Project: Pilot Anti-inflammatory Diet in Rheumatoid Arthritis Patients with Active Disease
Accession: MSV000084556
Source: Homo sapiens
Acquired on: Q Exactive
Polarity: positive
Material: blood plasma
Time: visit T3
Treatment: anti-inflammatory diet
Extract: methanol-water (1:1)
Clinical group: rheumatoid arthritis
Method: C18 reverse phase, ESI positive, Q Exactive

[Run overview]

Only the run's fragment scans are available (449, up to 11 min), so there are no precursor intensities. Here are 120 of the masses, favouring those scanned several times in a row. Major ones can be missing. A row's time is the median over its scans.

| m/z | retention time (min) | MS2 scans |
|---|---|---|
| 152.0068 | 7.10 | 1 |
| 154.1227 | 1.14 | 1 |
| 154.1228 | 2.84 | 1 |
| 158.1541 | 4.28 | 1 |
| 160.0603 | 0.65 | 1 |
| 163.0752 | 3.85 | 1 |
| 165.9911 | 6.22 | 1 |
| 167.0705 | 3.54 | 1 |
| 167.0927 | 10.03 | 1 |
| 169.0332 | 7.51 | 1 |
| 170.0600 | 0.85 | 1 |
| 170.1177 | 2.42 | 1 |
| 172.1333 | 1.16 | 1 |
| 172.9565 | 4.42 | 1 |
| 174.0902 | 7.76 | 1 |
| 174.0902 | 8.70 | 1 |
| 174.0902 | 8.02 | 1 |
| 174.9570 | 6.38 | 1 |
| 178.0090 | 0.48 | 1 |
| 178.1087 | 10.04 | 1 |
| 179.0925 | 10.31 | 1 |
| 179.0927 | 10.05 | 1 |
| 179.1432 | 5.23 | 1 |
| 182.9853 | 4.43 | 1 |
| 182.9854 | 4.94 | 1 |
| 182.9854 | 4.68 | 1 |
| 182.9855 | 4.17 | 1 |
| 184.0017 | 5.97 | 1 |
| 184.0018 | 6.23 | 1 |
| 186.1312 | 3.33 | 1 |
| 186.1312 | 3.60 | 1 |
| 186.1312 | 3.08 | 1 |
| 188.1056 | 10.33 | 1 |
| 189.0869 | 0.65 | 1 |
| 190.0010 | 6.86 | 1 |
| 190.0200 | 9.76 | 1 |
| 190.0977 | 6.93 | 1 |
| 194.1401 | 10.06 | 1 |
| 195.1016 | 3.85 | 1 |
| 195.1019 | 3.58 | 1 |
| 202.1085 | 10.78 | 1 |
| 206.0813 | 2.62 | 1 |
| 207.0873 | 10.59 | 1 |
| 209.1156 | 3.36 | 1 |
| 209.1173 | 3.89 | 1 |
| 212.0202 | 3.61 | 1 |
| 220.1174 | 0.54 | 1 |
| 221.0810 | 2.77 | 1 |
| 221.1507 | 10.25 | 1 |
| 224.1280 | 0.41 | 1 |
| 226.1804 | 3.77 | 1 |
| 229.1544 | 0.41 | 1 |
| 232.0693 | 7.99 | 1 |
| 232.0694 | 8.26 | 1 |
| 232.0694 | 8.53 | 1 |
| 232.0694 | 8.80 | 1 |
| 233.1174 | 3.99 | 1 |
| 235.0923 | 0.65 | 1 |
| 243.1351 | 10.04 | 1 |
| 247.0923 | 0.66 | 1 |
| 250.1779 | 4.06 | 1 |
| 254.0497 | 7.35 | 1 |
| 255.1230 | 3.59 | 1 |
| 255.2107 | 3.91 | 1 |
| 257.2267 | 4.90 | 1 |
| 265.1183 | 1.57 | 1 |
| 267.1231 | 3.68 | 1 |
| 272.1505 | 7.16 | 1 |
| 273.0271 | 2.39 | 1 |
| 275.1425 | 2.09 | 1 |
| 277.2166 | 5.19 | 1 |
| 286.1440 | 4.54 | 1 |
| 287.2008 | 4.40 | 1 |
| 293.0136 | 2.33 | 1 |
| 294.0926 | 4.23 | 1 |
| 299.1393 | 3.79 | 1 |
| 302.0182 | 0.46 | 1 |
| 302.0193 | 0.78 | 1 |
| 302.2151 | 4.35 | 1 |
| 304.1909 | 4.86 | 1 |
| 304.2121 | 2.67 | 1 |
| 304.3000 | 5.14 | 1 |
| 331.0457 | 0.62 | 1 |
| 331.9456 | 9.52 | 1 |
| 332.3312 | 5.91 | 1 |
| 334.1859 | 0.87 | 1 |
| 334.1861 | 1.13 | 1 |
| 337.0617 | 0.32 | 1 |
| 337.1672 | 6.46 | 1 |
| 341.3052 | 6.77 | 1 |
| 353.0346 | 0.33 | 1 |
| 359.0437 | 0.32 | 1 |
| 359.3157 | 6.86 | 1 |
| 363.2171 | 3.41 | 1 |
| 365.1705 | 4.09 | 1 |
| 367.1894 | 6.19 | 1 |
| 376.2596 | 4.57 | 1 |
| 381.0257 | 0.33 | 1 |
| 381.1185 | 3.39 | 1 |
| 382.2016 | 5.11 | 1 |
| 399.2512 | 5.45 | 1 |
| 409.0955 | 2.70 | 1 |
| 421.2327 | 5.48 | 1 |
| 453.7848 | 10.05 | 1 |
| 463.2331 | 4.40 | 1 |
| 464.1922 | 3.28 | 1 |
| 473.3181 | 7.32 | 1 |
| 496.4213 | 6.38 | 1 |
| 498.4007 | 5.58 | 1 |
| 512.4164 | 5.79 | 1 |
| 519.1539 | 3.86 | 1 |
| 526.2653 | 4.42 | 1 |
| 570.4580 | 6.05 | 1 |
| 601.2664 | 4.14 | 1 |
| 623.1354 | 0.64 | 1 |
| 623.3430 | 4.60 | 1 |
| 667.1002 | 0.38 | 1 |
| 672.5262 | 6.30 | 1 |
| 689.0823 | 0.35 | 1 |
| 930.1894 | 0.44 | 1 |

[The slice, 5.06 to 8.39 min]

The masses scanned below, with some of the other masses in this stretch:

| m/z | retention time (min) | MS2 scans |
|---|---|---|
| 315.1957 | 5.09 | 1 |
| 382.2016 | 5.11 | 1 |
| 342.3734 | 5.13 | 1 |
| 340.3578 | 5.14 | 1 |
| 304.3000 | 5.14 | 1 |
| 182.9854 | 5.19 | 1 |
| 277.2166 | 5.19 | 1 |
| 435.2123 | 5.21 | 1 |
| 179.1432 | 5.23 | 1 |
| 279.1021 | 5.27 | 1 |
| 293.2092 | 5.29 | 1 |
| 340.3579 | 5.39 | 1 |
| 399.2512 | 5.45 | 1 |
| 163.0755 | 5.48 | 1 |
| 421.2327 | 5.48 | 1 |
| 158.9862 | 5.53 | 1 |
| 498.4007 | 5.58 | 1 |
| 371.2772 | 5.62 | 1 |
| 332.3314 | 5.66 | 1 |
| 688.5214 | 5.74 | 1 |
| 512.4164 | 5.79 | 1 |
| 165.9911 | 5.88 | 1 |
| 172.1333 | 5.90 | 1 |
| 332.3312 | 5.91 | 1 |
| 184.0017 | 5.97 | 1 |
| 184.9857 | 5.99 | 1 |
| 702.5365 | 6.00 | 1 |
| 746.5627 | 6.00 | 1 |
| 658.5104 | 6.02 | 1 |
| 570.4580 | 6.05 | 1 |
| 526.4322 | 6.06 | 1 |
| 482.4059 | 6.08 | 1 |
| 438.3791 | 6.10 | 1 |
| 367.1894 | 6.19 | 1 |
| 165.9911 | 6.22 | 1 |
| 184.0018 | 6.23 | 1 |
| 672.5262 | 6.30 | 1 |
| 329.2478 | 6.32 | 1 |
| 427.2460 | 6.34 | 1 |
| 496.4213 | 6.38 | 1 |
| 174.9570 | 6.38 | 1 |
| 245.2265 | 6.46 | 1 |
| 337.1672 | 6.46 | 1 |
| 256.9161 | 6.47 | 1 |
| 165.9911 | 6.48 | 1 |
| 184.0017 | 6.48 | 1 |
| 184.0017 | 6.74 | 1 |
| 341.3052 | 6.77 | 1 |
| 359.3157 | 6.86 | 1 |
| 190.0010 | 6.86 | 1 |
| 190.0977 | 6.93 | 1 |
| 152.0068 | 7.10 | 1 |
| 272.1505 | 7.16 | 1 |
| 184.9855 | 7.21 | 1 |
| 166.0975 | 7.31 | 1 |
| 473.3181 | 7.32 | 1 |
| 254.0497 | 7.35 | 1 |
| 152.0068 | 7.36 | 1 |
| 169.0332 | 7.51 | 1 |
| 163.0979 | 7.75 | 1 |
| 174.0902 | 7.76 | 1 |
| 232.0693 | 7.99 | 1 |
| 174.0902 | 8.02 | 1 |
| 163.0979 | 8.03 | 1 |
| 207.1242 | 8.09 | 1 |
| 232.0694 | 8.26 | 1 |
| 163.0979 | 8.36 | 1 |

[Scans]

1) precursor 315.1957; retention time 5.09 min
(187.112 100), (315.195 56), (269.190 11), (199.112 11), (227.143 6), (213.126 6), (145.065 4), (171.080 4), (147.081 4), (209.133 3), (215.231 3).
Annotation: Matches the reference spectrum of 1,4a-dimethyl-9-oxo-7-propan-2-yl-3,4,10,10a-tetrahydro-2H-phenanthrene-1-carboxylic acid. Formula C20H26O3, ion [M+H]+, structure CC(C)c1ccc2c(c1)C(=O)CC1C(C)(C(=O)O)CCCC21C.
Peak assignments: 145.065 C10H9O+ | 147.081 C10H11O+ | 171.080 C12H11O+ | 187.112 C13H15O+ | 199.112 C14H15O+ | 209.133 C16H17+ | 227.143 C16H19O+ (C4H8O2 lost) | 269.190 C19H25O+ (CH2O2 lost) | 315.195 precursor

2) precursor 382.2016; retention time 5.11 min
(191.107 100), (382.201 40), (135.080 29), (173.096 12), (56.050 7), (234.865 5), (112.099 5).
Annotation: Ion formula C23H28NO4+; adduct and structure open. (p = 0.99).
Peak assignments: 56.050 C3H6N+ | 135.080 C9H11O+ | 173.096 C12H13O+ | 191.107 C12H15O2+ | 382.201 precursor

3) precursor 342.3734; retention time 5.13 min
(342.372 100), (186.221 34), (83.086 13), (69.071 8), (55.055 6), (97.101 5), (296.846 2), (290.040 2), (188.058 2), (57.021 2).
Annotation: Ion formula C22H48NO+; adduct and structure open. (p = 0.99).
Peak assignments: 55.055 C4H7+ | 69.071 C5H9+ | 83.086 C6H11+ | 97.101 C7H13+ | 186.221 C12H28N+ | 342.372 precursor

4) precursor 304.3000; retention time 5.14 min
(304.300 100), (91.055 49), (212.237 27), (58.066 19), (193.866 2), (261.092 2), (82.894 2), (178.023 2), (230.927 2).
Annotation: Benzododecinium, CCCCCCCCCCCC[N+](C)(C)Cc1ccccc1 or a close isomer (C21H38N, [M]+). (p = 0.97). Likely class: Benzene and substituted derivatives.
Peak assignments: 58.066 C3H8N+ | 91.055 C7H7+ | 212.237 C14H30N+ (C7H8 lost) | 304.300 precursor

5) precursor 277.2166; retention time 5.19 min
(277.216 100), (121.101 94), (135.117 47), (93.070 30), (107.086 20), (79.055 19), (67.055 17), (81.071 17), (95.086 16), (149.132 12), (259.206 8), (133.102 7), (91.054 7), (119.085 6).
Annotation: Ion formula C18H29O2+; adduct and structure open. (p = 1.00). Likely class: Fatty Acyls.
Peak assignments: 67.055 C5H7+ | 79.055 C6H7+ | 81.071 C6H9+ | 91.054 C7H7+ | 93.070 C7H9+ | 95.086 C7H11+ | 107.086 C8H11+ | 119.085 C9H11+ | 121.101 C9H13+ | 133.102 C10H13+ | 135.117 C10H15+ | 149.132 C11H17+ | 259.206 C18H27O+ (H2O lost) | 277.216 precursor

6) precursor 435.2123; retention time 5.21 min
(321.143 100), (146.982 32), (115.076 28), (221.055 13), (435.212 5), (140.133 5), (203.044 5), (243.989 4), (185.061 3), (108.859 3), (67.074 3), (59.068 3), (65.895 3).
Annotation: Likely formula C18H37O8P ([M+Na]+, ion C18H37NaO8P+). (p = 0.97). Likely class: Organic phosphoric acids and derivatives.
Peak assignments: 115.076 C6H11O2+ | 146.982 C2H5NaO4P+ | 203.044 C6H13NaO4P+ | 221.055 C6H15NaO5P+ | 321.143 C12H27NaO6P+ | 435.212 precursor
Ranked candidates for C18H37O8P [M+Na]+: bis(2-butoxyethyl) 2-(4-oxobutoxy)ethyl phosphate, CCCCOCCOP(=O)(OCCOCCCC)OCCOCCCC=O (11%) | CCCCOCCOP(=O)(OCCOCCCC)OCCOC(=O)CCC (in silico) (8%) | CCCCOCCOP(=O)(OCCOCCCC)OCCOC(=O)C(C)C (in silico) (3%) | something else (78%)

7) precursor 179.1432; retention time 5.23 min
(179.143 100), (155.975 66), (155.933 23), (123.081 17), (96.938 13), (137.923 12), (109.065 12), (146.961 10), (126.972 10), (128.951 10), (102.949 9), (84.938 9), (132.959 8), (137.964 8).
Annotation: Ion formula C12H19O+; adduct and structure open. This scan alone may not settle the call.

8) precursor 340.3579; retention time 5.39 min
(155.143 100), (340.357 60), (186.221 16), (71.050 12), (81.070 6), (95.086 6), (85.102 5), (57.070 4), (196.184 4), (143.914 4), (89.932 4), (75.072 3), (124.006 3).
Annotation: Ion formula C22H46NO+; adduct and structure open. (p = 1.00).
Peak assignments: 57.070 C4H9+ | 71.050 C4H7O+ | 81.070 C6H9+ | 85.102 C6H13+ | 95.086 C7H11+ | 155.143 C10H19O+ | 186.221 C12H28N+ | 340.357 precursor

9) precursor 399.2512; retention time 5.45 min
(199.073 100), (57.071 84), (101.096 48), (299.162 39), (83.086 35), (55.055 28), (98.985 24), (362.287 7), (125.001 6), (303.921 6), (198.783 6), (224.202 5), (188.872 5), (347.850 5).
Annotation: C18H39O7P, seen as [M+H]+; assigned to Tri(butoxyethyl)phosphate, CCCCOCCOP(=O)(OCCOCCCC)OCCOCCCC. (p = 0.96). Likely class: Organic phosphoric acids and derivatives.
Peak assignments: 55.055 C4H7+ | 57.071 C4H9+ from *CCCC | 83.086 C6H11+ | 98.985 H4O4P+ | 101.096 C6H13O+ from *CCOCCCC | 125.001 C2H6O4P+ | 199.073 C6H16O5P+ | 299.162 C12H28O6P+ from *OP(=O)(OCCOCCCC)OCCOCCCC
Ranked candidates for C18H39O7P [M+H]+: Tri(butoxyethyl)phosphate, CCCCOCCOP(=O)(OCCOCCCC)OCCOCCCC (96%) | something else (4%)

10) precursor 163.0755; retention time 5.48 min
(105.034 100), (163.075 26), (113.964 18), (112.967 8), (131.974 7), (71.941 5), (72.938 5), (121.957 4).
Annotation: Ion formula C10H11O2+; adduct and structure open. (p = 0.92).
Peak assignments: 105.034 C7H5O+ (C3H6O lost) | 163.075 precursor

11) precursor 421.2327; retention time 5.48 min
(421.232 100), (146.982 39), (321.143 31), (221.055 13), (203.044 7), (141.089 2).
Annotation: Elutes with scan 9, and together they fit one molecule, C18H39O7P, as [M+H]+ there and [M+Na]+ here. That would make the ion C18H39NaO7P+.
Peak assignments: 141.089 C6H14NaO2+ | 146.982 C2H5NaO4P+ | 203.044 C6H13NaO4P+ | 221.055 C6H15NaO5P+ | 321.143 C12H27NaO6P+ | 421.232 precursor
Ranked candidates for C18H39O7P [M+Na]+: Tri(butoxyethyl)phosphate, CCCCOCCOP(=O)(OCCOCCCC)OCCOCCCC (17%) | something else (83%)

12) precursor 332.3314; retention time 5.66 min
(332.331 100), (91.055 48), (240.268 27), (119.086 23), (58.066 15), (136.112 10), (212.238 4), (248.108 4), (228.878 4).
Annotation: Tentative composition C23H42N+. (p = 0.79).
Peak assignments: 58.066 C3H8N+ | 91.055 C7H7+ | 119.086 C9H11+ | 136.112 C9H14N+ | 212.238 C14H30N+ | 240.268 C16H34N+ (C7H8 lost) | 332.331 precursor

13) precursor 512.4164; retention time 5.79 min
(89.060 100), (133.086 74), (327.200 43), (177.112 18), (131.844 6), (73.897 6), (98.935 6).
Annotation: Likely formula C26H54O8 ([M+NH4]+, ion C26H58NO8+). (p = 0.96). Likely class: Organooxygen compounds.
Peak assignments: 89.060 C4H9O2+ | 133.086 C6H13O3+ | 177.112 C8H17O4+

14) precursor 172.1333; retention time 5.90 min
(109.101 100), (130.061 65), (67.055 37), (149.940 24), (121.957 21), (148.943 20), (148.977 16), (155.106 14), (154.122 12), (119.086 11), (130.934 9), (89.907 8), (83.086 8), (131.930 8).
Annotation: Likely formula C9H14O2 ([M+NH4]+, ion C9H18NO2+). (p = 0.94).
Peak assignments: 67.055 C5H7+ | 83.086 C6H11+ (C3H7NO2 lost) | 109.101 C8H13+ (CH5NO2 lost) | 119.086 C9H11+ (2 H2O + NH3 lost) | 154.122 C9H16NO+ (H2O lost) | 155.106 C9H15O2+ (NH3 lost)

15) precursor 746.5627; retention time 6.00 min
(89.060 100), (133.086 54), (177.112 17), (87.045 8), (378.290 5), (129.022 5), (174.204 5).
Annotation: Likely formula C37H76O13 ([M+NH4]+, ion C37H80NO13+). (p = 0.89). Likely class: Organooxygen compounds.
Peak assignments: 87.045 C4H7O2+ | 89.060 C4H9O2+ | 133.086 C6H13O3+ | 177.112 C8H17O4+
Ranked candidates for C37H76O13 [M+NH4]+: CCCCCCCCCCCCCOCCOCCOCCOCCOCCOCCOCCOCCOCCOCCOCCOCCO (46%) | CC(C)CCCCCCCCCCOCCOCCOCCOCCOCCOCCOCCOCCOCCOCCOCCOCCO (4%) | something else (50%)

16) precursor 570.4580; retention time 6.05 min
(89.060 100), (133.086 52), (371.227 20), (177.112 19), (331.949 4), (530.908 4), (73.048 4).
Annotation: Likely formula C29H60O9 ([M+NH4]+, ion C29H64NO9+). (p = 0.95). Likely class: Organooxygen compounds.
Peak assignments: 89.060 C4H9O2+ | 133.086 C6H13O3+ | 177.112 C8H17O4+ | 371.227 C16H35O9+
Ranked candidates for C29H60O9 [M+NH4]+: CCCCCCCCCCCC(C)OCCOCCOCCOCCOCCOCCOCCOCCO (26%) | CCCCCCCCCCCCCOCCOCCOCCOCCOCCOCCOCCOCCO (14%) | CCCCCCCCCCC(CC)OCCOCCOCCOCCOCCOCCOCCOCCO (in silico) (4%) | CCCCCCC(CCCCCC)OCCOCCOCCOCCOCCOCCOCCOCCO (in silico) (3%) | something else (53%)

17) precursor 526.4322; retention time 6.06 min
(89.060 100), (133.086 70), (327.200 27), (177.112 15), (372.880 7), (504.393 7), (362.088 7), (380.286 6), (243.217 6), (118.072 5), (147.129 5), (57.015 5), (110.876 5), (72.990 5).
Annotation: Likely formula C27H56O8 ([M+NH4]+, ion C27H60NO8+). (p = 0.96).
Ranked candidates for C27H56O8 [M+NH4]+: CCCCCCCCCCCCCOCCOCCOCCOCCOCCOCCOCCO (19%) | CCCCCCCCCCCC(C)OCCOCCOCCOCCOCCOCCOCCO (in silico) (10%) | something else (71%)

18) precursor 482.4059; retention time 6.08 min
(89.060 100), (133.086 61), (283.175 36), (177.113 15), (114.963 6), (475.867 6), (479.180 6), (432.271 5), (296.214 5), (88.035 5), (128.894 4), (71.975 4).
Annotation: Likely formula C25H52O7 ([M+NH4]+, ion C25H56NO7+). (p = 0.92). Likely class: Organooxygen compounds.
Peak assignments: 283.175 C12H27O7+
Ranked candidates for C25H52O7 [M+NH4]+: CCCCCCCCCCCCCOCCOCCOCCOCCOCCOCCO (28%) | CCCCCCCCCCCC(C)OCCOCCOCCOCCOCCOCCO (in silico) (6%) | something else (66%)

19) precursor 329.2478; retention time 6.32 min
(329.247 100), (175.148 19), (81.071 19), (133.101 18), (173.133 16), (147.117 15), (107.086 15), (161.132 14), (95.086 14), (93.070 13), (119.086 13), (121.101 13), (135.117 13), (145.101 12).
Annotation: Ion formula C22H33O2+; adduct and structure open. (p = 1.00).
Peak assignments: 81.071 C6H9+ | 93.070 C7H9+ | 95.086 C7H11+ | 107.086 C8H11+ | 119.086 C9H11+ | 121.101 C9H13+ | 133.101 C10H13+ | 135.117 C10H15+ | 145.101 C11H13+ | 147.117 C11H15+ | 161.132 C12H17+ | 173.133 C13H17+ | 175.148 C13H19+ | 329.247 precursor

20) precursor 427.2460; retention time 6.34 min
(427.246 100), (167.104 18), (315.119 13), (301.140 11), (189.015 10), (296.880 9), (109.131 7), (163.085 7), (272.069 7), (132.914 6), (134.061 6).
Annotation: Tentative composition C24H36NaO5+. (p = 0.50).
Peak assignments: 167.104 C8H16NaO2+ | 189.015 C8H6NaO4+ | 301.140 C16H22NaO4+ | 315.119 C16H20NaO5+ | 427.246 precursor

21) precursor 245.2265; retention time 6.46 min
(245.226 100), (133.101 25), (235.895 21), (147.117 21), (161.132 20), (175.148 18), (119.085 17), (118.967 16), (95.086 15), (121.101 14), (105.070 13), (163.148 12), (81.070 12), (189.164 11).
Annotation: Ion formula C18H29+; adduct and structure open. (p = 0.96).
Peak assignments: 81.070 C6H9+ | 95.086 C7H11+ | 105.070 C8H9+ | 119.085 C9H11+ | 121.101 C9H13+ | 133.101 C10H13+ | 147.117 C11H15+ (C7H14 lost) | 161.132 C12H17+ (C6H12 lost) | 163.148 C12H19+ (C6H10 lost) | 175.148 C13H19+ (C5H10 lost) | 189.164 C14H21+ (C4H8 lost) | 245.226 precursor
Ranked candidates for C18H30O [M+H-H2O]+: octadeca-7,9,12,15-tetraen-6-ol, CCC=CCC=CCC=CC=CC(O)CCCCC (14%) | octadeca-4,6,9,12-tetraen-3-ol, CCCCCC=CCC=CCC=CC=CC(O)CC (9%) | something else (77%)

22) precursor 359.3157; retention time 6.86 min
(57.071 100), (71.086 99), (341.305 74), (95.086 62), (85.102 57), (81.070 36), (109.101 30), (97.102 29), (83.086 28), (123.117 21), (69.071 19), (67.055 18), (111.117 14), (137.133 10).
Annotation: C21H42O4, seen as [M+H]+: MG 18:0. (monoacylglycerol).
Peak assignments: 57.071 C4H9+ | 67.055 C5H7+ | 69.071 C5H9+ | 71.086 C5H11+ | 81.070 C6H9+ | 83.086 C6H11+ | 85.102 C6H13+ | 95.086 C7H11+ | 97.102 C7H13+ | 109.101 C8H13+ | 111.117 C8H15+ | 123.117 C9H15+ | 137.133 C10H17+ | 341.305 C21H41O3+ (H2O lost)

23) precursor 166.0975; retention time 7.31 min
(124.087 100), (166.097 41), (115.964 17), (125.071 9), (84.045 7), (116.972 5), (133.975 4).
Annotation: Ion formula C8H12N3O+; adduct and structure open. (p = 1.00).
Peak assignments: 84.045 C4H6NO+ (C4H6N2 lost) | 124.087 C6H10N3+ (C2H2O lost) | 125.071 C6H9N2O+ (C2H3N lost) | 166.097 precursor

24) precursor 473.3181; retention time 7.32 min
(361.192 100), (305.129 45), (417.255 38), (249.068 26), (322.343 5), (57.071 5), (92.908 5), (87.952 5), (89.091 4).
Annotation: Likely formula C29H45O3P ([M+H]+, ion C29H46O3P+). (p = 0.91). Likely class: Benzene and substituted derivatives.
Peak assignments: 57.071 C4H9+ | 249.068 C13H14O3P+ | 305.129 C17H22O3P+ | 361.192 C21H30O3P+ | 417.255 C25H38O3P+ (C4H8 lost)
Ranked candidates for C29H45O3P [M+H]+: CC(C)(C)c1ccc(OP(C)(=O)Oc2ccc(C(C)(C)C)cc2C(C)(C)C)c(C(C)(C)C)c1 (25%) | bis(2,4-ditert-butylphenyl) methyl phosphite, COP(Oc1ccc(C(C)(C)C)cc1C(C)(C)C)Oc1ccc(C(C)(C)C)cc1C(C)(C)C (14%) | Cc1cc(C(C)(C)C)c(OP(O)Oc2ccc(C(C)(C)C)cc2C(C)(C)C)c(C(C)(C)C)c1 (11%) | something else (50%)

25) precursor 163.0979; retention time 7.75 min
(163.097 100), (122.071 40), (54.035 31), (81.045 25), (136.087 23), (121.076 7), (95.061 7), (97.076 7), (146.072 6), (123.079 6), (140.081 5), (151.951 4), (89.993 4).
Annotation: Ion formula C8H11N4+; adduct and structure open. (p = 1.00).
Peak assignments: 54.035 C3H4N+ | 81.045 C4H5N2+ (C4H6N2 lost) | 95.061 C5H7N2+ (C3H4N2 lost) | 97.076 C5H9N2+ (C3H2N2 lost) | 121.076 C7H9N2+ (CH2N2 lost) | 122.071 C6H8N3+ (C2H3N lost) | 123.079 C6H9N3+• | 136.087 C7H10N3+ (HCN lost) | 146.072 C8H8N3+ (NH3 lost) | 163.097 precursor

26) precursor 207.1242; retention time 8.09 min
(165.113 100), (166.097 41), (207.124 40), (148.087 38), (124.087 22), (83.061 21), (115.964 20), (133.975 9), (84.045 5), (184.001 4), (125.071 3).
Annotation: Ion formula C10H15N4O+; adduct and structure open. (p = 1.00).
Peak assignments: 83.061 C4H7N2+ | 84.045 C4H6NO+ | 124.087 C6H10N3+ (C4H5NO lost) | 148.087 C8H10N3+ (C2H5NO lost) | 165.113 C8H13N4+ (C2H2O lost) | 166.097 C8H12N3O+ (C2H3N lost) | 207.124 precursor

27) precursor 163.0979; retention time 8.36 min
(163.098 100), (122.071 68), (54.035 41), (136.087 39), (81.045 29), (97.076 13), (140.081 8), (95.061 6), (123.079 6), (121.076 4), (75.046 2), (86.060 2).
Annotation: Ion formula C8H11N4+; adduct and structure open. (p = 1.00).
Peak assignments: 54.035 C3H4N+ | 81.045 C4H5N2+ (C4H6N2 lost) | 95.061 C5H7N2+ (C3H4N2 lost) | 97.076 C5H9N2+ (C3H2N2 lost) | 121.076 C7H9N2+ (CH2N2 lost) | 122.071 C6H8N3+ (C2H3N lost) | 136.087 C7H10N3+ (HCN lost) | 163.098 precursor

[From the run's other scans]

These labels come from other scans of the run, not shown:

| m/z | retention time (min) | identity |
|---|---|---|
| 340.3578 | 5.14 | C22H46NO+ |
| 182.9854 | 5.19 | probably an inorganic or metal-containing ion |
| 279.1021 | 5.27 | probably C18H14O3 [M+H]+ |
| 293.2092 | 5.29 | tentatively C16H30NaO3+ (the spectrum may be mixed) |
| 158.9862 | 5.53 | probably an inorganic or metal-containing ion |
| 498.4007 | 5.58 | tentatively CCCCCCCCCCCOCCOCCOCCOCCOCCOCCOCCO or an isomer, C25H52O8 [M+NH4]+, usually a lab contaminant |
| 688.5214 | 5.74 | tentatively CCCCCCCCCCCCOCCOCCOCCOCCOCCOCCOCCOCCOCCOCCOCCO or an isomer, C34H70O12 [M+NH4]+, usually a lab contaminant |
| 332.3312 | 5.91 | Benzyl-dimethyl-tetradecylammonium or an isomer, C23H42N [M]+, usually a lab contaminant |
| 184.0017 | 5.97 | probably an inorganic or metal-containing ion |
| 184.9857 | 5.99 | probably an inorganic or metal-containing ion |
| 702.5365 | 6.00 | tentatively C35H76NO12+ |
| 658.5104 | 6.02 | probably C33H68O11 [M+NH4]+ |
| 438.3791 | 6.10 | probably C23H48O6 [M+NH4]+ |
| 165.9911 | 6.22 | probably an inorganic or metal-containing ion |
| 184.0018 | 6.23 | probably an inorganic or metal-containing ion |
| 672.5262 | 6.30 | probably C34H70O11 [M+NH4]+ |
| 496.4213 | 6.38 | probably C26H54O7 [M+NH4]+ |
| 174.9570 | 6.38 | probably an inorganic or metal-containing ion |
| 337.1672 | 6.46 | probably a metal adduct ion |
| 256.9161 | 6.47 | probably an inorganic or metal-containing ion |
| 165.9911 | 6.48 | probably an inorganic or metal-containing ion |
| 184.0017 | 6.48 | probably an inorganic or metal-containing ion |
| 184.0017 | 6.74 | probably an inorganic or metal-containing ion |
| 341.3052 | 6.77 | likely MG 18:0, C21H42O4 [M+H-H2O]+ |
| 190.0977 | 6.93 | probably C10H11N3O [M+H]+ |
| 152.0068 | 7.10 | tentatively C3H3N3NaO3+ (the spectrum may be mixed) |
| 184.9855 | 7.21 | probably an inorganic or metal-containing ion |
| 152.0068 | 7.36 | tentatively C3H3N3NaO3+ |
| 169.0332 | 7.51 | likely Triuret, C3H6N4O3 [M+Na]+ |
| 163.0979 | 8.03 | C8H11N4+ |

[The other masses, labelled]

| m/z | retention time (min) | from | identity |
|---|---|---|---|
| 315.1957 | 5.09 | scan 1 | putatively 1,4a-dimethyl-9-oxo-7-propan-2-yl-3,4,10,10a-tetrahydro-2H-phenanthrene-1-carboxylic acid, C20H26O3 [M+H]+ |
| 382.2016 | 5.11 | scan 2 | C23H28NO4+ |
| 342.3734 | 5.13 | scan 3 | C22H48NO+ |
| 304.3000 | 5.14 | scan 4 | Benzododecinium or an isomer, C21H38N [M]+, usually a lab contaminant |
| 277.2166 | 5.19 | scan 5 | C18H29O2+ |
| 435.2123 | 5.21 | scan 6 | probably C18H37O8P [M+Na]+ |
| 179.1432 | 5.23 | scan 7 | probably C12H19O+ |
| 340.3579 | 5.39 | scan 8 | C22H46NO+ |
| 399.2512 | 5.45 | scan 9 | Tri(butoxyethyl)phosphate, C18H39O7P [M+H]+, usually a lab contaminant |
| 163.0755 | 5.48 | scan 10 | C10H11O2+ |
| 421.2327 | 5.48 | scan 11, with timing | probably [M+Na]+ of the molecule that gives 399.2512 (Tri(butoxyethyl)phosphate), usually a lab contaminant |
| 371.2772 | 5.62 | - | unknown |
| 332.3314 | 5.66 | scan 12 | tentatively C23H42N+ |
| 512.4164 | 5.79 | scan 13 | probably C26H54O8 [M+NH4]+ |
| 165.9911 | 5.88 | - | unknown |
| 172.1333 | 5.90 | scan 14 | probably C9H14O2 [M+NH4]+ |
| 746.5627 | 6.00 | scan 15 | probably C37H76O13 [M+NH4]+ |
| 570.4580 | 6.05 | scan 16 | probably C29H60O9 [M+NH4]+ |
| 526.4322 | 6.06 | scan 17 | probably C27H56O8 [M+NH4]+ |
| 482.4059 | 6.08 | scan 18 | probably C25H52O7 [M+NH4]+ |
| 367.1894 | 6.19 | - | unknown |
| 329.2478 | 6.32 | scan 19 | C22H33O2+ |
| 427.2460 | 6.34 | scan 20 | tentatively C24H36NaO5+ |
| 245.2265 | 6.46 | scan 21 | C18H29+ |
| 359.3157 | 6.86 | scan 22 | putatively MG 18:0, C21H42O4 [M+H]+ |
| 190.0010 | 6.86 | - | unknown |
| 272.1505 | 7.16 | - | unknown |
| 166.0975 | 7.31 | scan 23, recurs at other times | C8H12N3O+ (perhaps background, or a peak's tail) |
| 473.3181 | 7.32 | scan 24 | probably C29H45O3P [M+H]+ |
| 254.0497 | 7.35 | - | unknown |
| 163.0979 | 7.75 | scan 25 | C8H11N4+ |
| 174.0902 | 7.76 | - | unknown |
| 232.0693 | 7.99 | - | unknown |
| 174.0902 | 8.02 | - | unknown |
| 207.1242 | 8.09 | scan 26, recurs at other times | C10H15N4O+ (perhaps background, or a peak's tail) |
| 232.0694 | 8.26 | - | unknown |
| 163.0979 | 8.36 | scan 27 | C8H11N4+ |

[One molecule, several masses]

- At 5.45 min, 2 masses probably come from one molecule, Tri(butoxyethyl)phosphate (C18H39O7P), usually a lab contaminant: 399.2512 [M+H]+ and 421.2327 [M+Na]+.